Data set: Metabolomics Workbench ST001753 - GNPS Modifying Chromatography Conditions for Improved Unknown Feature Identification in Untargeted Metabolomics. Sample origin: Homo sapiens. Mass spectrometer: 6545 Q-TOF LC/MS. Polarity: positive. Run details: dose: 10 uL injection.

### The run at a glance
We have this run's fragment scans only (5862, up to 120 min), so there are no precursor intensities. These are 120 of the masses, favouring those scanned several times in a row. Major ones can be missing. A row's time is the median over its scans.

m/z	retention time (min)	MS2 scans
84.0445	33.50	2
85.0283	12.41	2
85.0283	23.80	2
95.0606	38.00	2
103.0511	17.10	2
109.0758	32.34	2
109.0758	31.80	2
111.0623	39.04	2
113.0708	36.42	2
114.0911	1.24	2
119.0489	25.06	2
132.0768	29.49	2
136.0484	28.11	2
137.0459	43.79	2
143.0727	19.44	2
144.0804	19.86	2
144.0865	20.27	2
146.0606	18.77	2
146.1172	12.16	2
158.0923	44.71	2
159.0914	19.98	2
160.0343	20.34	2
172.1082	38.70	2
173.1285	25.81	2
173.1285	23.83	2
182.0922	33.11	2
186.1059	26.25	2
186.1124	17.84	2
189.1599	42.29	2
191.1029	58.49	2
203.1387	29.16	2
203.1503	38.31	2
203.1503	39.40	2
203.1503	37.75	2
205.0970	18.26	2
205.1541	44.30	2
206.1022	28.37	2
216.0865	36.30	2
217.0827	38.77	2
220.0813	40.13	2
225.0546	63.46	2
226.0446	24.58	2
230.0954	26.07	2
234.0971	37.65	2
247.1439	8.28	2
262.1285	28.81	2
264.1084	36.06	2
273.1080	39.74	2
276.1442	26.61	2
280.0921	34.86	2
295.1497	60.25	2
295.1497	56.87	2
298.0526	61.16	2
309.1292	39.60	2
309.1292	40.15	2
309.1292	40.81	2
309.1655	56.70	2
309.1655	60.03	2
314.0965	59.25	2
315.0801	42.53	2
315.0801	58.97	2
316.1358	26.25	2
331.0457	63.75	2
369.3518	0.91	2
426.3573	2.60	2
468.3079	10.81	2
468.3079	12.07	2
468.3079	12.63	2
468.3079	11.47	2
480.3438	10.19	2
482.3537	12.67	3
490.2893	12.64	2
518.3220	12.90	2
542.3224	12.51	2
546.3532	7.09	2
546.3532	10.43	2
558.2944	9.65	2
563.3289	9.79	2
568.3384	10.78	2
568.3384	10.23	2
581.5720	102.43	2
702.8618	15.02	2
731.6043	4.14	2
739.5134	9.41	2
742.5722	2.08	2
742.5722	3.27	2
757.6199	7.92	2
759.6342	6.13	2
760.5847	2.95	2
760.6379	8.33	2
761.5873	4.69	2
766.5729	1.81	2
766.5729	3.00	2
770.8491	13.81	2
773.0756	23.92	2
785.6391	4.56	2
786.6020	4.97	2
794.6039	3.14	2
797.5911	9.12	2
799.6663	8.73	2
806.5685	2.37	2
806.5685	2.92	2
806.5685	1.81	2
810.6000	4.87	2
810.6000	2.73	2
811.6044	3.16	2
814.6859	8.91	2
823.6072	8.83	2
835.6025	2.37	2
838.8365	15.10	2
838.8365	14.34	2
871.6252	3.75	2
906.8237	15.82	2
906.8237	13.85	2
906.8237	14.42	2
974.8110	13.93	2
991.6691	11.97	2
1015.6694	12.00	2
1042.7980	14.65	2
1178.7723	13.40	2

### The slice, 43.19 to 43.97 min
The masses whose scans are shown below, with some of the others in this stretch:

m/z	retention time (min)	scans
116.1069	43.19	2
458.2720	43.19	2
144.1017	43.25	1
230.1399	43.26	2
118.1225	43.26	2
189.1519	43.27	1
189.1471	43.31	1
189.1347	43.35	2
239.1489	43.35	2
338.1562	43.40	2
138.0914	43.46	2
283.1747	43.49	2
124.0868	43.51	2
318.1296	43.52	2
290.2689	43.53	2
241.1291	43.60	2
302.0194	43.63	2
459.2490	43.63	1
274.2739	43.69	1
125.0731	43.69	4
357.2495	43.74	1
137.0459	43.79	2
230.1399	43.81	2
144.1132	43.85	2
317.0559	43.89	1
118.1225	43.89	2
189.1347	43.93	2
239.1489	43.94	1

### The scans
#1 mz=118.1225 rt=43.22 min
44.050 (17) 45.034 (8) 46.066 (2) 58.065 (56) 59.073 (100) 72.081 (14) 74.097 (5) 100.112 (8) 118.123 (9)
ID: Ion formula C6H16NO+; adduct and structure open.
Fragment ions: 44.050: C2H6N+ (C4H10O lost); 45.034: C2H5O+ (C4H11N lost); 58.065: C3H8N+ (C3H8O lost); 72.081: C4H10N+ (C2H6O lost); 74.097: C4H12N+ (C2H4O lost); 100.112: C6H14N+ (H2O lost); 118.123: C6H16NO+ (precursor)

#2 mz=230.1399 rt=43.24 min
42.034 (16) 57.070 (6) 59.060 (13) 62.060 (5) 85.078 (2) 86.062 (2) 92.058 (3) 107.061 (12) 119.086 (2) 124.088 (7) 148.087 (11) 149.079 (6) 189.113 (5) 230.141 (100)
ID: Ion formula probably C12H16N5+.
Fragment ions: 42.034: C2H4N+; 57.070: C4H9+; 59.060: C2H7N2+; 107.061: C6H7N2+; 119.086: C9H11+; 148.087: C8H10N3+ (C4H6N2 lost); 189.113: C10H13N4+ (C2H3N lost); 230.141: C12H16N5+ (precursor)

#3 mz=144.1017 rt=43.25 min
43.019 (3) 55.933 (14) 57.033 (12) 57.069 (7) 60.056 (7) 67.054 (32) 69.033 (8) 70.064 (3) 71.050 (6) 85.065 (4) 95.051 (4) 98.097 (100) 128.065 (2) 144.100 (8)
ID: Ion formula C7H14NO2+; adduct and structure open.
Fragment ions: 57.033: C3H5O+ (C4H9NO lost); 57.069: C4H9+ (C3H5NO2 lost); 67.054: C5H7+ (C2H7NO2 lost); 69.033: C4H5O+ (C3H9NO lost); 71.050: C4H7O+ (C3H7NO lost); 98.097: C6H12N+ (CH2O2 lost)

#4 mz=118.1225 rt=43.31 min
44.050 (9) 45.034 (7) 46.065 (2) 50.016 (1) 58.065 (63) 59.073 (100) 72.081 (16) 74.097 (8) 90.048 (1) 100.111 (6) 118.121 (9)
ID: Ion formula C6H16NO+; adduct and structure open.
Fragment ions: 44.050: C2H6N+ (C4H10O lost); 45.034: C2H5O+ (C4H11N lost); 58.065: C3H8N+ (C3H8O lost); 72.081: C4H10N+ (C2H6O lost); 74.097: C4H12N+ (C2H4O lost); 100.111: C6H14N+ (H2O lost); 118.121: C6H16NO+ (precursor)

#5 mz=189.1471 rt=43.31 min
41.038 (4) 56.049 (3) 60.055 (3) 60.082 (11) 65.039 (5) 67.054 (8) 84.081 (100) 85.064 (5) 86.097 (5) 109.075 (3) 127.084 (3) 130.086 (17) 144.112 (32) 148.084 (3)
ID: Low-mass fragments fit 144.112 C6H14N3O+.

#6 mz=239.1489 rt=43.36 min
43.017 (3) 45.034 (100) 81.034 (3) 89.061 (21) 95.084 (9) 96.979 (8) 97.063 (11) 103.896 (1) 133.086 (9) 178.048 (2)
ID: C10H23O6+; most likely C10H22O6 as [M+H]+. No structure assigned. A better scan would help confirm this.
Fragment ions: 45.034: C2H5O+; 133.086: C6H13O3+
Structure candidates for C10H22O6 [M+H]+, most likely first: pentaethylene glycol, OCCOCCOCCOCCOCCO, p=0.46; not listed, p=0.54

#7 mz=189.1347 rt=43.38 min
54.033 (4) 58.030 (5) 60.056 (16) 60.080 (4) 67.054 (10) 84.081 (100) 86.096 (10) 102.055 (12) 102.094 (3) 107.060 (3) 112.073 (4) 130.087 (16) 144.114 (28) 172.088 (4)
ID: Tentative: Homoarginine (C7H16N4O2, [M+H]+), NC(N)=NCCCCC(N)C(=O)O, or a close isomer.
Fragment ions: 67.054: C5H7+; 84.081: C5H10N+; 86.096: C5H12N+; 144.114: C6H14N3O+ (CH3NO lost)

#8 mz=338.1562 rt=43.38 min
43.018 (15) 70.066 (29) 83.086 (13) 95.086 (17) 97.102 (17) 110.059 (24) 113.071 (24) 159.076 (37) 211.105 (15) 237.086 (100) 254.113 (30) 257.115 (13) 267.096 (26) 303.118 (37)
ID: C12H24N3O8+; most likely C12H23N3O8 as [M+H]+. No structure assigned.
Fragment ions: 43.018: C2H3O+; 70.066: C4H8N+; 83.086: C6H11+; 95.086: C7H11+; 97.102: C7H13+; 110.059: C6H8NO+; 113.071: C5H9N2O+; 159.076: C6H11N2O3+; 237.086: C11H13N2O4+; 254.113: C11H16N3O4+; 267.096: C12H15N2O5+; 303.118: C12H19N2O7+ (H2O + NH3 lost)
Structure candidates for C12H23N3O8 [M+H]+, most likely first: NC(=O)NCCCC(NCC(=O)C(O)C(O)C(O)CO)C(=O)O (in silico), p=0.11; NC(=O)NCCCC(NCC1(O)OC(CO)C(O)C1O)C(=O)O (in silico), p=0.03; not listed, p=0.86

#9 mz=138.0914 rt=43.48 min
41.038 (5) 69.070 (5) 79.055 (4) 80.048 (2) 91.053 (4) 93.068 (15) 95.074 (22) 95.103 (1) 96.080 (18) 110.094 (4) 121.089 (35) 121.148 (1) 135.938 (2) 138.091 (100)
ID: Ion formula C8H12NO+; adduct and structure open. A better scan would help confirm this.
Fragment ions: 41.038: C3H5+ (C5H7NO lost); 69.070: C5H9+ (C3H3NO lost); 79.055: C6H7+ (C2H5NO lost); 91.053: C7H7+ (CH5NO lost); 96.080: C6H10N+ (C2H2O lost); 121.089: C8H11N+•; 138.091: C8H12NO+ (precursor)

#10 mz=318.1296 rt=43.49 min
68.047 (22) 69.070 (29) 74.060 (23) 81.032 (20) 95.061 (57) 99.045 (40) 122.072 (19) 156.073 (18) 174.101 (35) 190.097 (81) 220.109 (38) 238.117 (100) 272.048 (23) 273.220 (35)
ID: C12H20N3O7+; most likely C12H19N3O7 as [M+H]+. No structure assigned. A better scan would help confirm this.
Fragment ions: 69.070: C5H9+; 74.060: C3H8NO+; 81.032: C3H3N3+•; 122.072: C8H10O+•; 190.097: C10H12N3O+; 238.117: C11H16N3O3+ (CH4O4 lost)
Structure candidates for C12H19N3O7 [M+H]+, most likely first: <small>D</small>-Fructose-<small>L</small>-histidine, O=C(O)C(Cc1cnc[nH]1)NCC(=O)C(O)C(O)C(O)CO, p=0.13; N-(1-Deoxy-1-fructosyl)histidine, O=C(O)C(Cc1c[nH]cn1)NCC1(O)OC(CO)C(O)C1O, p=0.07; not listed, p=0.80

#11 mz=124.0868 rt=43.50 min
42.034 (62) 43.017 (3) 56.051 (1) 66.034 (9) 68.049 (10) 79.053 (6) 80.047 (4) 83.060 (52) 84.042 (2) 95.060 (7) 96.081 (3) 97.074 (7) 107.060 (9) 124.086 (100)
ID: Ion formula C6H10N3+; adduct and structure open.
Fragment ions: 42.034: C2H4N+ (C4H6N2 lost); 66.034: C4H4N+ (C2H6N2 lost); 68.049: C4H6N+ (C2H4N2 lost); 83.060: C4H7N2+ (C2H3N lost); 95.060: C5H7N2+ (CH3N lost); 107.060: C6H7N2+ (NH3 lost); 124.086: C6H10N3+ (precursor)

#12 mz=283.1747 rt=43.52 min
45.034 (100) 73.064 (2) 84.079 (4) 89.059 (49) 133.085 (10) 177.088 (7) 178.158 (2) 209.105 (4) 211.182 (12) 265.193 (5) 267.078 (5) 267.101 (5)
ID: Likely Hexaethylene glycol, OCCOCCOCCOCCOCCOCCO (C12H26O7, [M+H]+). A better scan would help confirm this.
Fragment ions: 45.034: C2H5O+; 89.059: C4H9O2+ (*CCOCCO); 133.085: C6H13O3+ (*CCOCCOCCO)
Structure candidates for C12H26O7 [M+H]+, most likely first: Hexaethylene glycol, OCCOCCOCCOCCOCCOCCO, p=0.81; not listed, p=0.19

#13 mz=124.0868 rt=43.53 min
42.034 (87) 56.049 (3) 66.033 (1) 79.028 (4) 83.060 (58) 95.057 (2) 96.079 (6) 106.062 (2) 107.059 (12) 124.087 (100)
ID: Ion formula C6H10N3+; adduct and structure open.
Fragment ions: 42.034: C2H4N+ (C4H6N2 lost); 83.060: C4H7N2+ (C2H3N lost); 107.059: C6H7N2+ (NH3 lost); 124.087: C6H10N3+ (precursor)

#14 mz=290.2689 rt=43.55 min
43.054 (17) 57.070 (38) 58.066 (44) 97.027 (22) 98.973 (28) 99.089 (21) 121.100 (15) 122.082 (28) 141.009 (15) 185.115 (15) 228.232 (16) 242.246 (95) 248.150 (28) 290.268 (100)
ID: Ion formula probably C16H36NO3+.

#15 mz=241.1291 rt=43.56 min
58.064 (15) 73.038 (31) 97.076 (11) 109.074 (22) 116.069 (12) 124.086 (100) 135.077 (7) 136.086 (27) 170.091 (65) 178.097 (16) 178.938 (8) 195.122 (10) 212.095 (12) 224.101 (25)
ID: Ion formula C10H17N4O3+; adduct and structure open. A better scan would help confirm this.

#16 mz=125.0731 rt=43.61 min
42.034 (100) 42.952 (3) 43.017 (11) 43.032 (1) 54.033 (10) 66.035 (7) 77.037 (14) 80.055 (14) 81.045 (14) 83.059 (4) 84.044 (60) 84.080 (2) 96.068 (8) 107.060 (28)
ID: Ion formula C6H9N2O+; adduct and structure open.
Fragment ions: 42.034: C2H4N+ (C4H5NO lost); 43.017: C2H3O+ (C4H6N2 lost); 54.033: C3H4N+ (C3H5NO lost); 81.045: C4H5N2+ (C2H4O lost); 84.044: C4H6NO+ (C2H3N lost); 107.060: C6H7N2+ (H2O lost)

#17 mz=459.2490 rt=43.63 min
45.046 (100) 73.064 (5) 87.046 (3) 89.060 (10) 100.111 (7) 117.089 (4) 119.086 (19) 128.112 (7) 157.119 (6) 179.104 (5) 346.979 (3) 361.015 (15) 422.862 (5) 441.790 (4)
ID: Low-mass fragments fit 119.086 C9H11+, 100.111 C6H14N+, 89.060 C4H9O2+.

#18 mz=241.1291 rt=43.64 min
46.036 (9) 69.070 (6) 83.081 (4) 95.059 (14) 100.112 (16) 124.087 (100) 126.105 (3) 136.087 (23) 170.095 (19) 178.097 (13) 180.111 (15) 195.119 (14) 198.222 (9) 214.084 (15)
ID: C10H17N4O3+; most likely C10H16N4O3 as [M+H]+. No structure assigned.
Fragment ions: 69.070: C5H9+; 100.112: C6H14N+; 124.087: C6H10N3+; 136.087: C7H10N3+; 178.097: C9H12N3O+ (CH5NO2 lost)
Structure candidates for C10H16N4O3 [M+H]+, most likely first: Balenine, Cn1cnc(CC(NC(=O)CCN)C(=O)O)c1, p=0.14; 2-(3-aminopropanoylamino)-4-(1H-imidazol-5-yl)butanoic acid, NCCC(=O)NC(CCc1cnc[nH]1)C(=O)O, p=0.08; COC(=O)CNC(=O)C(N)Cc1cn(C)cn1 (in silico), p=0.04; Anserine, Cn1cncc1CC(NC(=O)CCN)C(=O)O, p=0.03; CC(N)C(=O)NC(Cc1cn(C)cn1)C(=O)O (in silico), p=0.03; not listed, p=0.68

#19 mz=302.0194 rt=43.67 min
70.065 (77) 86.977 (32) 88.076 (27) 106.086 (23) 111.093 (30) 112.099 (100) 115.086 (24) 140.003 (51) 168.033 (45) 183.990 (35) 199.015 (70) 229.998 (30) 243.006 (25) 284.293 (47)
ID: Low-mass fragments fit 88.076 C4H10NO+, 70.065 C4H8N+.

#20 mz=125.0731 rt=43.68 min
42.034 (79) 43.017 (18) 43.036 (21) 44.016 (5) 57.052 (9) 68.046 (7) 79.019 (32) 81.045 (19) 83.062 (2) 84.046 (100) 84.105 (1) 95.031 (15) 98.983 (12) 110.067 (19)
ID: Low-mass fragments fit 81.045 C4H5N2+.

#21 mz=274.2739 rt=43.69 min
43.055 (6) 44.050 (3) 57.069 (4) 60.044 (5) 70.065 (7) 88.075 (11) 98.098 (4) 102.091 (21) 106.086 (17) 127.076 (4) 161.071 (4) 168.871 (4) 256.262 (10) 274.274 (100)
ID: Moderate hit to Lauryldiethanolamine, CCCCCCCCCCCCN(CCO)CCO; C16H35NO2 as [M+H]+. The formula is firmer than the structure. Branching and double-bond position are not determined by this spectrum.
Fragment ions: 57.069: C4H9+; 70.065: C4H8N+; 88.075: C4H10NO+; 102.091: C5H12NO+; 106.086: C4H12NO2+; 256.262: C16H34NO+ (H2O lost); 274.274: C16H36NO2+ (precursor)

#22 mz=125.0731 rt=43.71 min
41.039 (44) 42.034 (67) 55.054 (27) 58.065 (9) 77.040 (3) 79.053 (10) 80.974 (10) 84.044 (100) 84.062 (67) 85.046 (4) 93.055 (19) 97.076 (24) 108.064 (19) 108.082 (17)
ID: Low-mass fragments fit 97.076 C5H9N2+, 42.034 C2H4N+.

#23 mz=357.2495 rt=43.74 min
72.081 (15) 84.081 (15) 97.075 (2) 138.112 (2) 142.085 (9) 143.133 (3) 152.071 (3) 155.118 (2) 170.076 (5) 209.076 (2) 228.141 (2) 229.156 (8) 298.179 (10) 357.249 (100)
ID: Low-mass fragments fit 155.118 C8H15N2O+, 152.071 C8H10NO2+, 84.081 C5H10N+, 72.081 C4H10N+.

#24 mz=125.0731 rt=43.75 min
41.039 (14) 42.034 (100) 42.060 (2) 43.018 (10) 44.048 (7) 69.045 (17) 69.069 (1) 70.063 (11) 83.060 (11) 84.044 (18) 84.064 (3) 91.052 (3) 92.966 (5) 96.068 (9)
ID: Low-mass fragments fit 69.045 C3H5N2+, 42.034 C2H4N+.

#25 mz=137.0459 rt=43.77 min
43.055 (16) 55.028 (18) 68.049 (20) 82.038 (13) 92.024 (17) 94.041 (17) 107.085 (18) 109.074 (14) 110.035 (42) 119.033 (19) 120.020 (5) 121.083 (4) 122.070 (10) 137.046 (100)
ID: C5H5N4O+; most likely C5H4N4O as [M+H]+. No structure assigned.

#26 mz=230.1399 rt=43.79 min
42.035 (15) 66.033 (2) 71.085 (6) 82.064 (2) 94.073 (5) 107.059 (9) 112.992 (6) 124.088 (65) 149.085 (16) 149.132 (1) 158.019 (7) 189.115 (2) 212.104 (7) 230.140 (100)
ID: Ion formula probably C12H16N5+. A better scan would help confirm this.

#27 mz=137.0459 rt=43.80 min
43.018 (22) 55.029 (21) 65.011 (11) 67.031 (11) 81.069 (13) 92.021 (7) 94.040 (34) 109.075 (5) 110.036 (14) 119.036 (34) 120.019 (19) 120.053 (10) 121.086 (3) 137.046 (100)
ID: C5H5N4O+; most likely C5H4N4O as [M+H]+. No structure assigned.
Fragment ions: 43.018: C2H3O+ (C3H2N4 lost); 55.029: C2H3N2+ (C3H2N2O lost); 94.040: C4H4N3+ (HNCO lost); 110.036: C4H4N3O+ (HCN lost); 137.046: C5H5N4O+ (precursor)
Structure candidates for C5H4N4O [M+H]+, most likely first: Hypoxanthine, Oc1ncnc2nc[nH]c12, p=0.39; 3H-pyrazolo[4,3-d]pyrimidin-7-ol, Oc1ncnc2c1N=NC2, p=0.07; Allopurinol, Oc1ncnc2n[nH]cc12, p=0.07; not listed, p=0.47

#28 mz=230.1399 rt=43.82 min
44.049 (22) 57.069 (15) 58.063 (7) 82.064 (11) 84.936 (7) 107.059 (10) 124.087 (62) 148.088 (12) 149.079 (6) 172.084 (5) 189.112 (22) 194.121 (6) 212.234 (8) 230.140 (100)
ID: Ion formula C12H16N5+; adduct and structure open. A better scan would help confirm this.
Fragment ions: 44.049: C2H6N+; 57.069: C4H9+; 124.087: C6H10N3+; 230.140: C12H16N5+ (precursor)

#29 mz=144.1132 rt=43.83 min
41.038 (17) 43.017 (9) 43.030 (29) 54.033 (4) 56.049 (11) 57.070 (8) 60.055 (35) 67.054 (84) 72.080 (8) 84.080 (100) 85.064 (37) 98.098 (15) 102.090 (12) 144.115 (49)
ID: Level 3: related to the [M+H]+ ion of 4-guanidinobutanoic acid, NC(N)=NCCCC(=O)O, with +CH2 -O (-1.9793 Da). Formula C6H13N3O, [M+H]+. The formula is firmer than the structure.
Fragment ions: 41.038: C3H5+; 43.017: C2H3O+; 56.049: C3H6N+ (C3H8N2O lost); 67.054: C5H7+ (CH7N3O lost); 72.080: C4H10N+ (C2H4N2O lost); 84.080: C5H10N+ (CH4N2O lost); 85.064: C5H9O+ (CH5N3 lost)

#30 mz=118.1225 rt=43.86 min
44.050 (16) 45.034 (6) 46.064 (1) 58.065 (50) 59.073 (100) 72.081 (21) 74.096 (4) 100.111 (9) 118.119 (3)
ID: Ion formula C6H16NO+; adduct and structure open.
Fragment ions: 44.050: C2H6N+ (C4H10O lost); 45.034: C2H5O+ (C4H11N lost); 58.065: C3H8N+ (C3H8O lost); 72.081: C4H10N+ (C2H6O lost); 74.096: C4H12N+ (C2H4O lost); 100.111: C6H14N+ (H2O lost)

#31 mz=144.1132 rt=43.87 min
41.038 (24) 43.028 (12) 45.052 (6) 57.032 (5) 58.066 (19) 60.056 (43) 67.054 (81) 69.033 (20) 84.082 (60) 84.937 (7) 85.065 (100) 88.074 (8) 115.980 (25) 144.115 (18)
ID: Ion formula C6H14N3O+; adduct and structure open. May be an in-source fragment.
Fragment ions: 41.038: C3H5+; 58.066: C3H8N+ (C3H6N2O lost); 67.054: C5H7+ (CH7N3O lost); 69.033: C4H5O+ (C2H9N3 lost); 85.065: C5H9O+ (CH5N3 lost)

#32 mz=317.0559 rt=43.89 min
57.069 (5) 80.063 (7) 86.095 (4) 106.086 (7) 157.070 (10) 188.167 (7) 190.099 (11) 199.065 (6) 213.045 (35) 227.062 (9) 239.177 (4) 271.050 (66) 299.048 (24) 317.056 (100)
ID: Losses from the precursor: CH2O2 to 271.050. Low-mass fragments fit 106.086 C4H12NO2+.

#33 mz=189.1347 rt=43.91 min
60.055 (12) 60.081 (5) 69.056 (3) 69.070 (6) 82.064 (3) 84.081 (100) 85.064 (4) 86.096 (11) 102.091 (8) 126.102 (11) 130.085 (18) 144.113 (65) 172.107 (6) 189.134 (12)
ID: [M+H]+, C7H16N4O2, NC(N)=NCCCCC(N)C(=O)O, Homoarginine [level 2].
Fragment ions: 69.070: C5H9+; 84.081: C5H10N+; 85.064: C5H9O+; 86.096: C5H12N+; 102.091: C5H12NO+ (C2H5N3O lost); 126.102: C6H12N3+ (CH5NO2 lost); 130.085: C6H12NO2+ (*CCCCC(N)C(=O)O); 144.113: C6H14N3O+ (CH3NO lost); 189.134: C7H17N4O2+ (precursor)

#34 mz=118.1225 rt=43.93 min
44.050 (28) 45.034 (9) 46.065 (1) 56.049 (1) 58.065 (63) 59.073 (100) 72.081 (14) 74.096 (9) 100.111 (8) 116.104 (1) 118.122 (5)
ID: Ion formula C6H16NO+; adduct and structure open.
Fragment ions: 44.050: C2H6N+ (C4H10O lost); 45.034: C2H5O+ (C4H11N lost); 58.065: C3H8N+ (C3H8O lost); 72.081: C4H10N+ (C2H6O lost); 74.096: C4H12N+ (C2H4O lost); 100.111: C6H14N+ (H2O lost); 118.122: C6H16NO+ (precursor)

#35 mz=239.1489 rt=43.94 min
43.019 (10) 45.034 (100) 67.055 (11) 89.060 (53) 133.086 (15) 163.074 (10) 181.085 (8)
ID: [M+H]+ of C10H22O6; probably pentaethylene glycol, OCCOCCOCCOCCOCCO or a near isomer.
Fragment ions: 45.034: C2H5O+; 67.055: C5H7+; 89.060: C4H9O2+; 133.086: C6H13O3+
Structure candidates for C10H22O6 [M+H]+, most likely first: pentaethylene glycol, OCCOCCOCCOCCOCCO, p=0.37; not listed, p=0.63

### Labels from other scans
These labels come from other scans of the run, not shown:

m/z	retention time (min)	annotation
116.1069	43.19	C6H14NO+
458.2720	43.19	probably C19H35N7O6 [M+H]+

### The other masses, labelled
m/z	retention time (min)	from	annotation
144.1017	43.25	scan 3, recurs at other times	C7H14NO2+ (perhaps background, or a peak's tail)
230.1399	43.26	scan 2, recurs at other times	tentatively C12H16N5+ (perhaps background, or a peak's tail)
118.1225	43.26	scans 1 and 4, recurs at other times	C6H16NO+ (perhaps background, or a peak's tail)
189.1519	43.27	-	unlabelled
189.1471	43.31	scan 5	unlabelled
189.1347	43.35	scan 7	tentatively Homoarginine or an isomer, C7H16N4O2 [M+H]+
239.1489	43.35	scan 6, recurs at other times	probably C10H22O6 [M+H]+ (perhaps background, or a peak's tail)
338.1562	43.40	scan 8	probably C12H23N3O8 [M+H]+
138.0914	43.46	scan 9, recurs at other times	probably C8H12NO+ (perhaps background, or a peak's tail)
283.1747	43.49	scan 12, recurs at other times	likely Hexaethylene glycol, C12H26O7 [M+H]+, usually a lab contaminant (perhaps background, or a peak's tail)
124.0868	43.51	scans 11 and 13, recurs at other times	C6H10N3+ (perhaps background, or a peak's tail)
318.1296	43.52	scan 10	probably C12H19N3O7 [M+H]+
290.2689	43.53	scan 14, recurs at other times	tentatively C16H36NO3+ (perhaps background, or a peak's tail)
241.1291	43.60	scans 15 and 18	probably C10H16N4O3 [M+H]+
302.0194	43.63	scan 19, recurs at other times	unlabelled (perhaps background, or a peak's tail)
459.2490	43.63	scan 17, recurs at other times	unlabelled (perhaps background, or a peak's tail)
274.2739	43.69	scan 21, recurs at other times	tentatively Lauryldiethanolamine or an isomer, C16H35NO2 [M+H]+, usually a lab contaminant (perhaps background, or a peak's tail)
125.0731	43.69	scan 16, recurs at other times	C6H9N2O+ (perhaps background, or a peak's tail)
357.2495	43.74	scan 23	unlabelled
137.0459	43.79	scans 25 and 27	probably C5H4N4O [M+H]+
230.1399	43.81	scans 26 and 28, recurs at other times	tentatively C12H16N5+ (perhaps background, or a peak's tail)
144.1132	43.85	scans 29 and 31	probably C6H13N3O [M+H]+
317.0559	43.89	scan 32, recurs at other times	unlabelled (perhaps background, or a peak's tail)
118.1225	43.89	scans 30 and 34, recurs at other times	C6H16NO+ (perhaps background, or a peak's tail)
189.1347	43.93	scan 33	putatively Homoarginine, C7H16N4O2 [M+H]+
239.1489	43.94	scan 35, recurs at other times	likely pentaethylene glycol or an isomer, C10H22O6 [M+H]+, usually a lab contaminant (perhaps background, or a peak's tail)